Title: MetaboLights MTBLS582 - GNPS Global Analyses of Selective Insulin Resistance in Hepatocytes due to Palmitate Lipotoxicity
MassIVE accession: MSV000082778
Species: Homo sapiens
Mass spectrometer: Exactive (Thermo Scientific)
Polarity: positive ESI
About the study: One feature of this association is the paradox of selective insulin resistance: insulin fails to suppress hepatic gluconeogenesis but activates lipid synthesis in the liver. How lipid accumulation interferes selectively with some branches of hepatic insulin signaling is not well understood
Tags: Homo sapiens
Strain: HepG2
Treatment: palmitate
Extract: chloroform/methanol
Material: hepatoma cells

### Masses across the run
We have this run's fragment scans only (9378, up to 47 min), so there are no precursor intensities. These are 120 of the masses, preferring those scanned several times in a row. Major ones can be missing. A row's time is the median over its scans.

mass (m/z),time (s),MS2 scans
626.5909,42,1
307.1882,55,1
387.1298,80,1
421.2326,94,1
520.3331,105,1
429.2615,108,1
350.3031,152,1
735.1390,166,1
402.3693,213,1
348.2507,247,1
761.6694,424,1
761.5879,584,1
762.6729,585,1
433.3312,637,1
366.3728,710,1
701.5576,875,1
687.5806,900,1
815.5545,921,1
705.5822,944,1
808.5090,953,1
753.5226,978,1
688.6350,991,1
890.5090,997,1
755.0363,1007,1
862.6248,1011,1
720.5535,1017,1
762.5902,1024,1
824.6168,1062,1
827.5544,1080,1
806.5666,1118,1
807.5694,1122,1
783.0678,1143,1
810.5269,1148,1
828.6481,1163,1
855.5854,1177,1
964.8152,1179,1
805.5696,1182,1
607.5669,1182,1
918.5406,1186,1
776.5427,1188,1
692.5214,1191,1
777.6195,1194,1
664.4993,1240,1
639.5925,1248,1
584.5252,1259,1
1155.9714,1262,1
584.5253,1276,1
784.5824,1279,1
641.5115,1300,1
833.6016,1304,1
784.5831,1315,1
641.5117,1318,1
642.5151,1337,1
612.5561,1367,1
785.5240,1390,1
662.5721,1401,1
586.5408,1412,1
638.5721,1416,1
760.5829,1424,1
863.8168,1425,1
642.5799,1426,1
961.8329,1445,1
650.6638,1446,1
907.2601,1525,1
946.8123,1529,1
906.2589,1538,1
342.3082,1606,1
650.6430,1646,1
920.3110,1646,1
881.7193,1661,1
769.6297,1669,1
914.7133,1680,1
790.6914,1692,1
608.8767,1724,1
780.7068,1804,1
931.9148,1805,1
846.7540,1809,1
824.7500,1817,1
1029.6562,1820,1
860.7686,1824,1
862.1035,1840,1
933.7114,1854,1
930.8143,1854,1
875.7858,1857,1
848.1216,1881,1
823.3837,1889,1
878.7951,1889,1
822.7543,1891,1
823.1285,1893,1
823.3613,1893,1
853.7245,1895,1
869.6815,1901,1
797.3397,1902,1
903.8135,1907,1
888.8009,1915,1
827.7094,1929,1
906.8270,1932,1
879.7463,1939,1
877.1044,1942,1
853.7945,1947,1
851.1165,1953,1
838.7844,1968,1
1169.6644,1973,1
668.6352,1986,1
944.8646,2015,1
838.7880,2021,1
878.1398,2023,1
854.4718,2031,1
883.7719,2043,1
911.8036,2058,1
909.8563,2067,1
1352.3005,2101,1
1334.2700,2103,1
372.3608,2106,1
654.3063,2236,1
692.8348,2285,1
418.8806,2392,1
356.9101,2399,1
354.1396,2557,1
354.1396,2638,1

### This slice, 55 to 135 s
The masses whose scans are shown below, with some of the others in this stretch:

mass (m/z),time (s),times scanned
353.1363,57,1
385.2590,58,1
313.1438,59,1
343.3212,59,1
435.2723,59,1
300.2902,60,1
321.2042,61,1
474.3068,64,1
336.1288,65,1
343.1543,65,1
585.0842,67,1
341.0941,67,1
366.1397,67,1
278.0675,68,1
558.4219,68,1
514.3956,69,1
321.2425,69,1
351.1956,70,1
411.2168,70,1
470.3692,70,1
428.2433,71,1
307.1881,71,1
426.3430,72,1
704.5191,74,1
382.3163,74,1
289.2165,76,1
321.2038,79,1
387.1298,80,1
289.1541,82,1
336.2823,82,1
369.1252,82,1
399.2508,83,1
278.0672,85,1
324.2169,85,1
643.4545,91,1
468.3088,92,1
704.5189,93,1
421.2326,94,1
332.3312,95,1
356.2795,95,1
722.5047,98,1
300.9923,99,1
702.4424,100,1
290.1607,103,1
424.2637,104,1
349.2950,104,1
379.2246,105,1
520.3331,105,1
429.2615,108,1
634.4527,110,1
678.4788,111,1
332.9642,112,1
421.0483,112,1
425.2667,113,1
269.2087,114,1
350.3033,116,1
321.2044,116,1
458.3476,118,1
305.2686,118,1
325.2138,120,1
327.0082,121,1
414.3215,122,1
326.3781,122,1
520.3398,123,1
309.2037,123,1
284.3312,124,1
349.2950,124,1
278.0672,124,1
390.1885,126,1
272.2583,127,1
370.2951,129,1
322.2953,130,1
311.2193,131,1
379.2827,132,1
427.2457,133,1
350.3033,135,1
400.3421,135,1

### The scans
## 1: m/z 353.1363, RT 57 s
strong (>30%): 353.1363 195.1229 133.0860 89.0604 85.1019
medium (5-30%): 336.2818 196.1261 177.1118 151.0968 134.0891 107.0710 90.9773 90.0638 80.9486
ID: Fragments with one fitting formula: 133.0860 C6H13O3+, 107.0710 C4H11O3+, 89.0604 C4H9O2+, 85.1019 C6H13+. Commonly read as 133.0860 (polyethylene glycol unit), 89.0604 (polyethylene glycol unit), though other structures fit. Candidate ion formulas, none certain: C19H22NaO5+, score 0.14. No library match.

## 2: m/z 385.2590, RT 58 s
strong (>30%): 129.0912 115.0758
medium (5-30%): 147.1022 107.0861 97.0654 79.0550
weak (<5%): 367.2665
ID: Candidate ion formulas, none certain: C21H37O6+, score 0.71. The first would be C21H36O6 as [M+H]+. Under C21H37O6+: peaks explained: 147.1022 C7H15O3+, 129.0912 C7H13O2+, 115.0758 C6H11O2+, 107.0861 C8H11+, 97.0654 C6H9O+, 79.0550 C6H7+. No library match.

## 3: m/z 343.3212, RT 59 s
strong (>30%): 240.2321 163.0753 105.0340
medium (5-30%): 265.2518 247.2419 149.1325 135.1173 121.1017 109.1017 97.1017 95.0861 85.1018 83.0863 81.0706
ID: Ion C21H43O3+, likely [M+H]+ of C21H42O3; structure open.

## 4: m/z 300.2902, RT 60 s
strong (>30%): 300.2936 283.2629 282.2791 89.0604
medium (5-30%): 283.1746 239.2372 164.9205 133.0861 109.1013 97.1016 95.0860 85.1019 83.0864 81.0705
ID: The ion is C18H38NO2+.

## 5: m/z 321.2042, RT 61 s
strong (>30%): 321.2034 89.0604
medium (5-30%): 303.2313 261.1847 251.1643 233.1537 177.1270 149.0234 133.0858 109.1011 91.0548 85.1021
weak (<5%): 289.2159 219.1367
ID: Precursor loses C2H4O2 to 261.1847. Fragments with one fitting formula: 109.1011 C8H13+, 91.0548 C7H7+, 89.0604 C4H9O2+, 85.1021 C6H13+. Commonly read as 91.0548 (benzyl or tropylium), 89.0604 (polyethylene glycol unit), though other structures fit. No formula scored well. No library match.

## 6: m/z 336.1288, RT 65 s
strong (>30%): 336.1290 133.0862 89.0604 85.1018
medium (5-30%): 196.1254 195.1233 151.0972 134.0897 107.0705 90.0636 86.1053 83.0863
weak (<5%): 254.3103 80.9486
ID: Candidate ion formulas, none certain: C13H22NO9+, score 0.85. Under C13H22NO9+: peaks explained: 195.1233 C8H19O5+, 151.0972 C6H15O4+, 133.0862 C6H13O3+, 107.0705 C4H11O3+, 89.0604 C4H9O2+, 85.1018 C6H13+, 83.0863 C6H11+. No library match.

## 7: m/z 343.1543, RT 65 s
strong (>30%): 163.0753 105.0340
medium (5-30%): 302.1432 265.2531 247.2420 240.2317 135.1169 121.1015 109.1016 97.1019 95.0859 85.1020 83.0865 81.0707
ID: [M+H]+ of C20H22O5; a weak lead is Di(propylene glycol) dibenzoate, CC(COCC(C)OC(=O)c1ccccc1)OC(=O)c1ccccc1 or something close to it.
Annotated peaks: 81.0707 C6H9+ | 83.0865 C6H11+ | 85.1020 C6H13+ | 95.0859 C7H11+ | 97.1019 C7H13+ | 105.0340 C7H5O+ | 109.1016 C8H13+ | 121.1015 C9H13+ | 135.1169 C10H15+ | 163.0753 C10H11O2+
Candidates for C20H22O5 [M+H]+, with the chance of each: Di(propylene glycol) dibenzoate, CC(COCC(C)OC(=O)c1ccccc1)OC(=O)c1ccccc1: 45% | 2-(2-benzoyloxypropoxy)propyl benzoate, CC(COC(=O)c1ccccc1)OCC(C)OC(=O)c1ccccc1: 25% | 3-(3-benzoyloxypropoxy)propyl benzoate, O=C(OCCCOCCCOC(=O)c1ccccc1)c1ccccc1: 12% | not listed: 18%

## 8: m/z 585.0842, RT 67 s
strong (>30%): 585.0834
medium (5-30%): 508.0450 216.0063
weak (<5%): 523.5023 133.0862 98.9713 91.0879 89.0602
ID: Fragments with one fitting formula: 133.0862 C6H13O3+, 89.0602 C4H9O2+. Commonly read as 133.0862 (polyethylene glycol unit), 89.0602 (polyethylene glycol unit), though other structures fit. No formula scored well. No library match.

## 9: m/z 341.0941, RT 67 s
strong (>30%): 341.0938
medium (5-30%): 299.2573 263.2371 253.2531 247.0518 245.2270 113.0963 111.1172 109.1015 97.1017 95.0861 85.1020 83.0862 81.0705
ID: Fragments with one fitting formula: 113.0963 C7H13O+, 111.1172 C8H15+, 109.1015 C8H13+, 97.1017 C7H13+, 95.0861 C7H11+, 85.1020 C6H13+, 83.0862 C6H11+, 81.0705 C6H9+. No formula scored well. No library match.

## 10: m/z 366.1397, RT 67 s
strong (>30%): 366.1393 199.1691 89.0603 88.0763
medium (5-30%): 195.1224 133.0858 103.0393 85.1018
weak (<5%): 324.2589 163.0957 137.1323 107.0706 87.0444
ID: Fragments with one fitting formula: 103.0393 C4H7O3+, 89.0603 C4H9O2+, 88.0763 C4H10NO+, 85.1018 C6H13+. Commonly read as 89.0603 (polyethylene glycol unit), though other structures fit. No formula scored well. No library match.

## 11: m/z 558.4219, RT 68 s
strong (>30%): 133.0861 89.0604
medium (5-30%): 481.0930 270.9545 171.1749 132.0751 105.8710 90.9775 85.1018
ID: [M+NH4]+ of C27H56O10; best candidate, uncertain: CCCCCCCCCOCCOCCOCCOCCOCCOCCOCCOCCOCCO. Likely class: Organooxygen compounds.
Annotated peaks: 85.1018 C6H13+ | 89.0604 C4H9O2+ | 133.0861 C6H13O3+ | 171.1749 C11H23O+
Candidates for C27H56O10 [M+NH4]+, with the chance of each: CCCCCCCCCOCCOCCOCCOCCOCCOCCOCCOCCOCCO: 66% | not listed: 34%

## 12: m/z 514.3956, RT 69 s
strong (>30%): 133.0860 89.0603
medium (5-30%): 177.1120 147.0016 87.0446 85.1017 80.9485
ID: [M+NH4]+ of C25H52O9; best candidate, uncertain: CCCCCCCCCOCCOCCOCCOCCOCCOCCOCCOCCO. Likely class: Organooxygen compounds.
Annotated peaks: 85.1017 C6H13+ | 87.0446 C4H7O2+ | 89.0603 C4H9O2+ | 133.0860 C6H13O3+ | 177.1120 C8H17O4+
Candidates for C25H52O9 [M+NH4]+, with the chance of each: CCCCCCCCCOCCOCCOCCOCCOCCOCCOCCOCCO: 56% | not listed: 44%

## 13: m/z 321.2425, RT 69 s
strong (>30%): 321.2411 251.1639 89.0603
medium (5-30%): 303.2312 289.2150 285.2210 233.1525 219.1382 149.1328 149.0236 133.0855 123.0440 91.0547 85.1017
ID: Fragments with one fitting formula: 149.1328 C11H17+, 91.0547 C7H7+, 89.0603 C4H9O2+, 85.1017 C6H13+. Commonly read as 91.0547 (benzyl or tropylium), 89.0603 (polyethylene glycol unit), though other structures fit. No formula scored well. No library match.

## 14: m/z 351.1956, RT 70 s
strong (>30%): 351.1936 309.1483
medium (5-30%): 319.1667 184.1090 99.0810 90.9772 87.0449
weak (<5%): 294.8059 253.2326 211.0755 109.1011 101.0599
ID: Fragments with one fitting formula: 109.1011 C8H13+, 101.0599 C5H9O2+, 99.0810 C6H11O+, 87.0449 C4H7O2+. No formula scored well. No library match.

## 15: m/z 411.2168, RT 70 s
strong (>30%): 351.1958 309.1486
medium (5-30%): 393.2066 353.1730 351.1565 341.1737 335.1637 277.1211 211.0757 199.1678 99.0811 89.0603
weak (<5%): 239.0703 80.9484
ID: Fragments with one fitting formula: 99.0811 C6H11O+, 89.0603 C4H9O2+. No formula scored well. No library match.

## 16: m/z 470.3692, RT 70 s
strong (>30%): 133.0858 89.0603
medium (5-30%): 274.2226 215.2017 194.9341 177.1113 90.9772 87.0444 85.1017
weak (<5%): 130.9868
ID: [M+NH4]+ of C23H48O8; best candidate, uncertain: CCCCCCCCCOCCOCCOCCOCCOCCOCCOCCO. Likely class: Organooxygen compounds.
Annotated peaks: 85.1017 C6H13+ | 87.0444 C4H7O2+ | 89.0603 C4H9O2+ | 133.0858 C6H13O3+ | 215.2017 C13H27O2+
Candidates for C23H48O8 [M+NH4]+, with the chance of each: CCCCCCCCCOCCOCCOCCOCCOCCOCCOCCO: 60% | not listed: 40%

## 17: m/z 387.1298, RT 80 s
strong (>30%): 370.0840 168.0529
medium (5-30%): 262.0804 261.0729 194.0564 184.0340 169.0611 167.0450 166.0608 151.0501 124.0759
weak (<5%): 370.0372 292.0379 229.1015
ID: Fragments with one fitting formula: 169.0611 C7H9N2O3+, 124.0759 C7H10NO+. No formula scored well. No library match.

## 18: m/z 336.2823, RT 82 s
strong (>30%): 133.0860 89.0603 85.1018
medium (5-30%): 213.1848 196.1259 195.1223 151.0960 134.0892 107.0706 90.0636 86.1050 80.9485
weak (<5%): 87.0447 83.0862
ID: Fragments with one fitting formula: 107.0706 C4H11O3+, 89.0603 C4H9O2+, 85.1018 C6H13+. Commonly read as 89.0603 (polyethylene glycol unit), though other structures fit. No formula scored well. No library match.

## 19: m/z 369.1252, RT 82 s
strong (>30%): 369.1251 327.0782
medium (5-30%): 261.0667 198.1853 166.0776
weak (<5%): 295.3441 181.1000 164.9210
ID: Best ion formula, uncertain: C21H22O4P+.

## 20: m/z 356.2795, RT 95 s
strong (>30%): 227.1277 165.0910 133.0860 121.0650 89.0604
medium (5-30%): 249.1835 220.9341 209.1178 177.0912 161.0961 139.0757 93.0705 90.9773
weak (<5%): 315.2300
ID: The ion is C20H38NO4+.
Annotated peaks: 93.0705 C7H9+ | 121.0650 C8H9O+ | 139.0757 C8H11O2+ | 161.0961 C11H13O+ | 165.0910 C10H13O2+ | 177.0912 C11H13O2+

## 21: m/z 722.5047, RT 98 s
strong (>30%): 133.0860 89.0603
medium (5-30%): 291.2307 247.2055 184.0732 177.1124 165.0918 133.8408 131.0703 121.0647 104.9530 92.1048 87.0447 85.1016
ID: [M+NH4]+ of C37H68O12; a weak lead is CCCCCCCCCc1ccc(OCCOCCOCCOCCOCCOCCOCCOCCOCCOCCOCCO)cc1 or something close to it. Likely class: Phenol ethers.
Annotated peaks: 85.1016 C6H13+ | 87.0447 C4H7O2+ | 89.0603 C4H9O2+ | 121.0647 C8H9O+ | 131.0703 C6H11O3+ | 133.0860 C6H13O3+ | 165.0918 C10H13O2+ | 177.1124 C8H17O4+
Candidates for C37H68O12 [M+NH4]+, with the chance of each: CCCCCCCCCc1ccc(OCCOCCOCCOCCOCCOCCOCCOCCOCCOCCOCCO)cc1: 37% | CCCCCCC(C)(C)c1ccc(OCCOCCOCCOCCOCCOCCOCCOCCOCCOCCOCCO)cc1: 11% | CCC(C)CCC(CC)c1ccc(OCCOCCOCCOCCOCCOCCOCCOCCOCCOCCOCCO)cc1: 6% | not listed: 46%

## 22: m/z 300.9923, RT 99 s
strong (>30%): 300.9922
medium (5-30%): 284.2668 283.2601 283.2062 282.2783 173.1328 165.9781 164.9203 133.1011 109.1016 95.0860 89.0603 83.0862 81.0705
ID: Best ion formula, uncertain: C14H9N2S3+. The call may need more than this one scan.

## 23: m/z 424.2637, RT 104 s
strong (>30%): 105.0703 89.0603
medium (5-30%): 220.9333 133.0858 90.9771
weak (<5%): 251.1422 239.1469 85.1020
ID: Fragments with one fitting formula: 105.0703 C8H9+, 89.0603 C4H9O2+. Commonly read as 89.0603 (polyethylene glycol unit), though other structures fit. No formula scored well. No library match.

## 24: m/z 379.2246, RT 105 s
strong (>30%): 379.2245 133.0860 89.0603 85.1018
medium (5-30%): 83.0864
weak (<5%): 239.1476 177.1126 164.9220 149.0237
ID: Candidate ion formulas, none certain: C18H36O6P+, score 0.52. The first would be C18H35O6P as [M+H]+. Under C18H36O6P+: fragments: 149.0237 C8H5O3+, 133.0860 C6H13O3+, 89.0603 C4H9O2+, 85.1018 C6H13+, 83.0864 C6H11+. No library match.

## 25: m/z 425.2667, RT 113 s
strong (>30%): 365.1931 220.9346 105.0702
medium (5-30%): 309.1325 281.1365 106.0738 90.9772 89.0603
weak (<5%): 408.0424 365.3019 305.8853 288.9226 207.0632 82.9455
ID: Fragments with one fitting formula: 105.0702 C8H9+, 89.0603 C4H9O2+. No formula scored well. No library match.

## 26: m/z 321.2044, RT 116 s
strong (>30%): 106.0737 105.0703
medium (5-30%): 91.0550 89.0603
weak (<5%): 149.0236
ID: Fragments with one fitting formula: 105.0703 C8H9+, 91.0550 C7H7+, 89.0603 C4H9O2+. Commonly read as 91.0550 (benzyl or tropylium), though other structures fit. No formula scored well. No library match.

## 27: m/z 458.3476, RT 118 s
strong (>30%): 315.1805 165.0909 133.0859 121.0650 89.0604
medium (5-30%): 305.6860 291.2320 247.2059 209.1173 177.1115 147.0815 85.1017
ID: Ion C25H48NO6+, likely [M+NH4]+ of C25H44O6; structure open. Likely class: Benzene and substituted derivatives.
Annotated peaks: 85.1017 C6H13+ | 121.0650 C8H9O+ | 147.0815 C10H11O+ | 165.0909 C10H13O2+ | 209.1173 C12H17O3+ | 247.2059 C17H27O+ | 315.1805 C16H27O6+
Candidates for C25H44O6 [M+NH4]+, with the chance of each: CCCCCCC(C)(C)c1ccc(OCCOCCOCCOCCOCCO)cc1: 28% | CCCCCCCCCc1ccc(OCCOCCOCCOCCOCCO)cc1: 14% | not listed: 58%

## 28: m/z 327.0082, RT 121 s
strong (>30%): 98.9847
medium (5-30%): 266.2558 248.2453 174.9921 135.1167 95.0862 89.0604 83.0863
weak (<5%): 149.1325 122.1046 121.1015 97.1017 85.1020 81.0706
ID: Ion C9H19Cl3O4P+, likely [M+H]+ of C9H18Cl3O4P; structure open.

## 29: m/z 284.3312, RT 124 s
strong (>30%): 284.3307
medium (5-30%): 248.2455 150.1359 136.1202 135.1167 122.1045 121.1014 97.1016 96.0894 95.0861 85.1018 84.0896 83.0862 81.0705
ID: Fragments with one fitting formula: 85.1018 C6H13+, 83.0862 C6H11+, 81.0705 C6H9+. No formula scored well. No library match.

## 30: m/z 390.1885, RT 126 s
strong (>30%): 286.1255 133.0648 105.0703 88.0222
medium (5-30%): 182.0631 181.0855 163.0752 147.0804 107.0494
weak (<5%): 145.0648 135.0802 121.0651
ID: Fragments with one fitting formula: 107.0494 C7H7O+, 105.0703 C8H9+. No formula scored well. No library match.

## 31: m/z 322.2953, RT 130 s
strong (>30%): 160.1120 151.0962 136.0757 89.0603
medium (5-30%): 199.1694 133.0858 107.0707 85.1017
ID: [M+NH4]+ of C17H36O4; a weak lead is 2-[2-(2-undecoxyethoxy)ethoxy]ethanol, CCCCCCCCCCCOCCOCCOCCO or something close to it. Likely class: Organooxygen compounds.
Annotated peaks: 85.1017 C6H13+ | 107.0707 C4H11O3+ | 151.0962 C6H15O4+

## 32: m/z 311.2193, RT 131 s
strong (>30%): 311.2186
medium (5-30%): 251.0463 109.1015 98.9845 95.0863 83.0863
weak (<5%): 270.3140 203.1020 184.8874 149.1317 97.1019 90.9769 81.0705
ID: Fragments with one fitting formula: 109.1015 C8H13+, 97.1019 C7H13+, 95.0863 C7H11+, 83.0863 C6H11+, 81.0705 C6H9+. No formula scored well. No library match.

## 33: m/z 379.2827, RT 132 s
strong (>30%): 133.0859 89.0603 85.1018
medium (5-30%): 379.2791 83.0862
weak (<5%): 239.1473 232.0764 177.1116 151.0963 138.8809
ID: Fragments with one fitting formula: 89.0603 C4H9O2+, 85.1018 C6H13+, 83.0862 C6H11+. Commonly read as 89.0603 (polyethylene glycol unit), though other structures fit. No formula scored well. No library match.

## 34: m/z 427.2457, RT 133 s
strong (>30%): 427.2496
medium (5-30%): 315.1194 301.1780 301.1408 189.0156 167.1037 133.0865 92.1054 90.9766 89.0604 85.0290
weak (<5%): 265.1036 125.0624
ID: The ion is C24H36NaO5+. A better scan would help confirm this.

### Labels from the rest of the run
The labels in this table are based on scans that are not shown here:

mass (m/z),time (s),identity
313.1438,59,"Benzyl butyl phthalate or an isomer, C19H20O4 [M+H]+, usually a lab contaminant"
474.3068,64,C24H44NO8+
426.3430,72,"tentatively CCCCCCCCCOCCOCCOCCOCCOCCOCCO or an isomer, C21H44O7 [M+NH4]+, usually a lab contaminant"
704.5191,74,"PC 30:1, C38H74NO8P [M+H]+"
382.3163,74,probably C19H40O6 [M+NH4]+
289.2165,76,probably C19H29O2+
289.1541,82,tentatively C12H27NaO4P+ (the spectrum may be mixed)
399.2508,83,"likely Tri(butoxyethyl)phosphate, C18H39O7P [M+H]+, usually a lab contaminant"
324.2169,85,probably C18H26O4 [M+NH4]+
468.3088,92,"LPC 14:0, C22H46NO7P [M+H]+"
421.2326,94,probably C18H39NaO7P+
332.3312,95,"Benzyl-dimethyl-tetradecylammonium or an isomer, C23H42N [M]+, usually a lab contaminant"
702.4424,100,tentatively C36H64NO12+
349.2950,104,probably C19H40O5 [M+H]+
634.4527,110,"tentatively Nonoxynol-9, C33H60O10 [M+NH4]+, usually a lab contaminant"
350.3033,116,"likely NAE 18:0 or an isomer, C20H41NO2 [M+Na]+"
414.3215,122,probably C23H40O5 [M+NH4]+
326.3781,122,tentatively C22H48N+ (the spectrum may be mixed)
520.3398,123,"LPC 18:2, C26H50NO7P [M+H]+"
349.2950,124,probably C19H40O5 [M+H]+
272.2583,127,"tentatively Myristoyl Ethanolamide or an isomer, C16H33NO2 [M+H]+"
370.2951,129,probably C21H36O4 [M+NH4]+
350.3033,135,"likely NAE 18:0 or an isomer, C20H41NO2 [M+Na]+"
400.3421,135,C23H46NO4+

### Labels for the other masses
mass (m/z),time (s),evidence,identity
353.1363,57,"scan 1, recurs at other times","no label (perhaps background, or a peak's tail)"
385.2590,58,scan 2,no label
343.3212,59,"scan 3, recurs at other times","probably C21H42O3 [M+H]+ (perhaps background, or a peak's tail)"
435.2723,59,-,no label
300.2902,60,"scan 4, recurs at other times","probably C18H38NO2+ (perhaps background, or a peak's tail)"
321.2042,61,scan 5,no label
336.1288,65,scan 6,no label
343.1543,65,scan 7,"tentatively Di(propylene glycol) dibenzoate or an isomer, C20H22O5 [M+H]+, usually a lab contaminant"
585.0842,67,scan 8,no label
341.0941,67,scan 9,no label
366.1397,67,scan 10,no label
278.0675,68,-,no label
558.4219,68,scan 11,"tentatively CCCCCCCCCOCCOCCOCCOCCOCCOCCOCCOCCOCCO, C27H56O10 [M+NH4]+, usually a lab contaminant"
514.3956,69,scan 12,"tentatively CCCCCCCCCOCCOCCOCCOCCOCCOCCOCCOCCO, C25H52O9 [M+NH4]+, usually a lab contaminant"
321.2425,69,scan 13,no label
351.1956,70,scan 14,no label
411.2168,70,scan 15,no label
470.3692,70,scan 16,"tentatively CCCCCCCCCOCCOCCOCCOCCOCCOCCOCCO, C23H48O8 [M+NH4]+, usually a lab contaminant"
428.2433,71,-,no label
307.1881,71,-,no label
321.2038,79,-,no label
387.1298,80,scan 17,no label
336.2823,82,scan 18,no label
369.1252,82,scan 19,tentatively C21H22O4P+
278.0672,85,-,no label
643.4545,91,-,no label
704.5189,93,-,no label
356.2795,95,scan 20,C20H38NO4+
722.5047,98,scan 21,"tentatively CCCCCCCCCc1ccc(OCCOCCOCCOCCOCCOCCOCCOCCOCCOCCOCCO)cc1 or an isomer, C37H68O12 [M+NH4]+, usually a lab contaminant"
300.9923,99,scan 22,tentatively C14H9N2S3+
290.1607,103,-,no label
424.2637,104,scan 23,no label
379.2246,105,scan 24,no label
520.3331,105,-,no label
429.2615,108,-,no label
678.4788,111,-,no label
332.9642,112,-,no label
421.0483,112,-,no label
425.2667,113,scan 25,no label
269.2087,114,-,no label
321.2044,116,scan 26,no label
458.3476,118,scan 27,probably C25H44O6 [M+NH4]+
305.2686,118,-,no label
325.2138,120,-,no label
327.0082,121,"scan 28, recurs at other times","probably C9H18Cl3O4P [M+H]+ (perhaps background, or a peak's tail)"
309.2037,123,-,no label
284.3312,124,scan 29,no label
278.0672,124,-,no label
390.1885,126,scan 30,no label
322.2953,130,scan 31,"tentatively 2-[2-(2-undecoxyethoxy)ethoxy]ethanol or an isomer, C17H36O4 [M+NH4]+, usually a lab contaminant"
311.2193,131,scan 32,no label
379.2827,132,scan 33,no label
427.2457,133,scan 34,probably C24H36NaO5+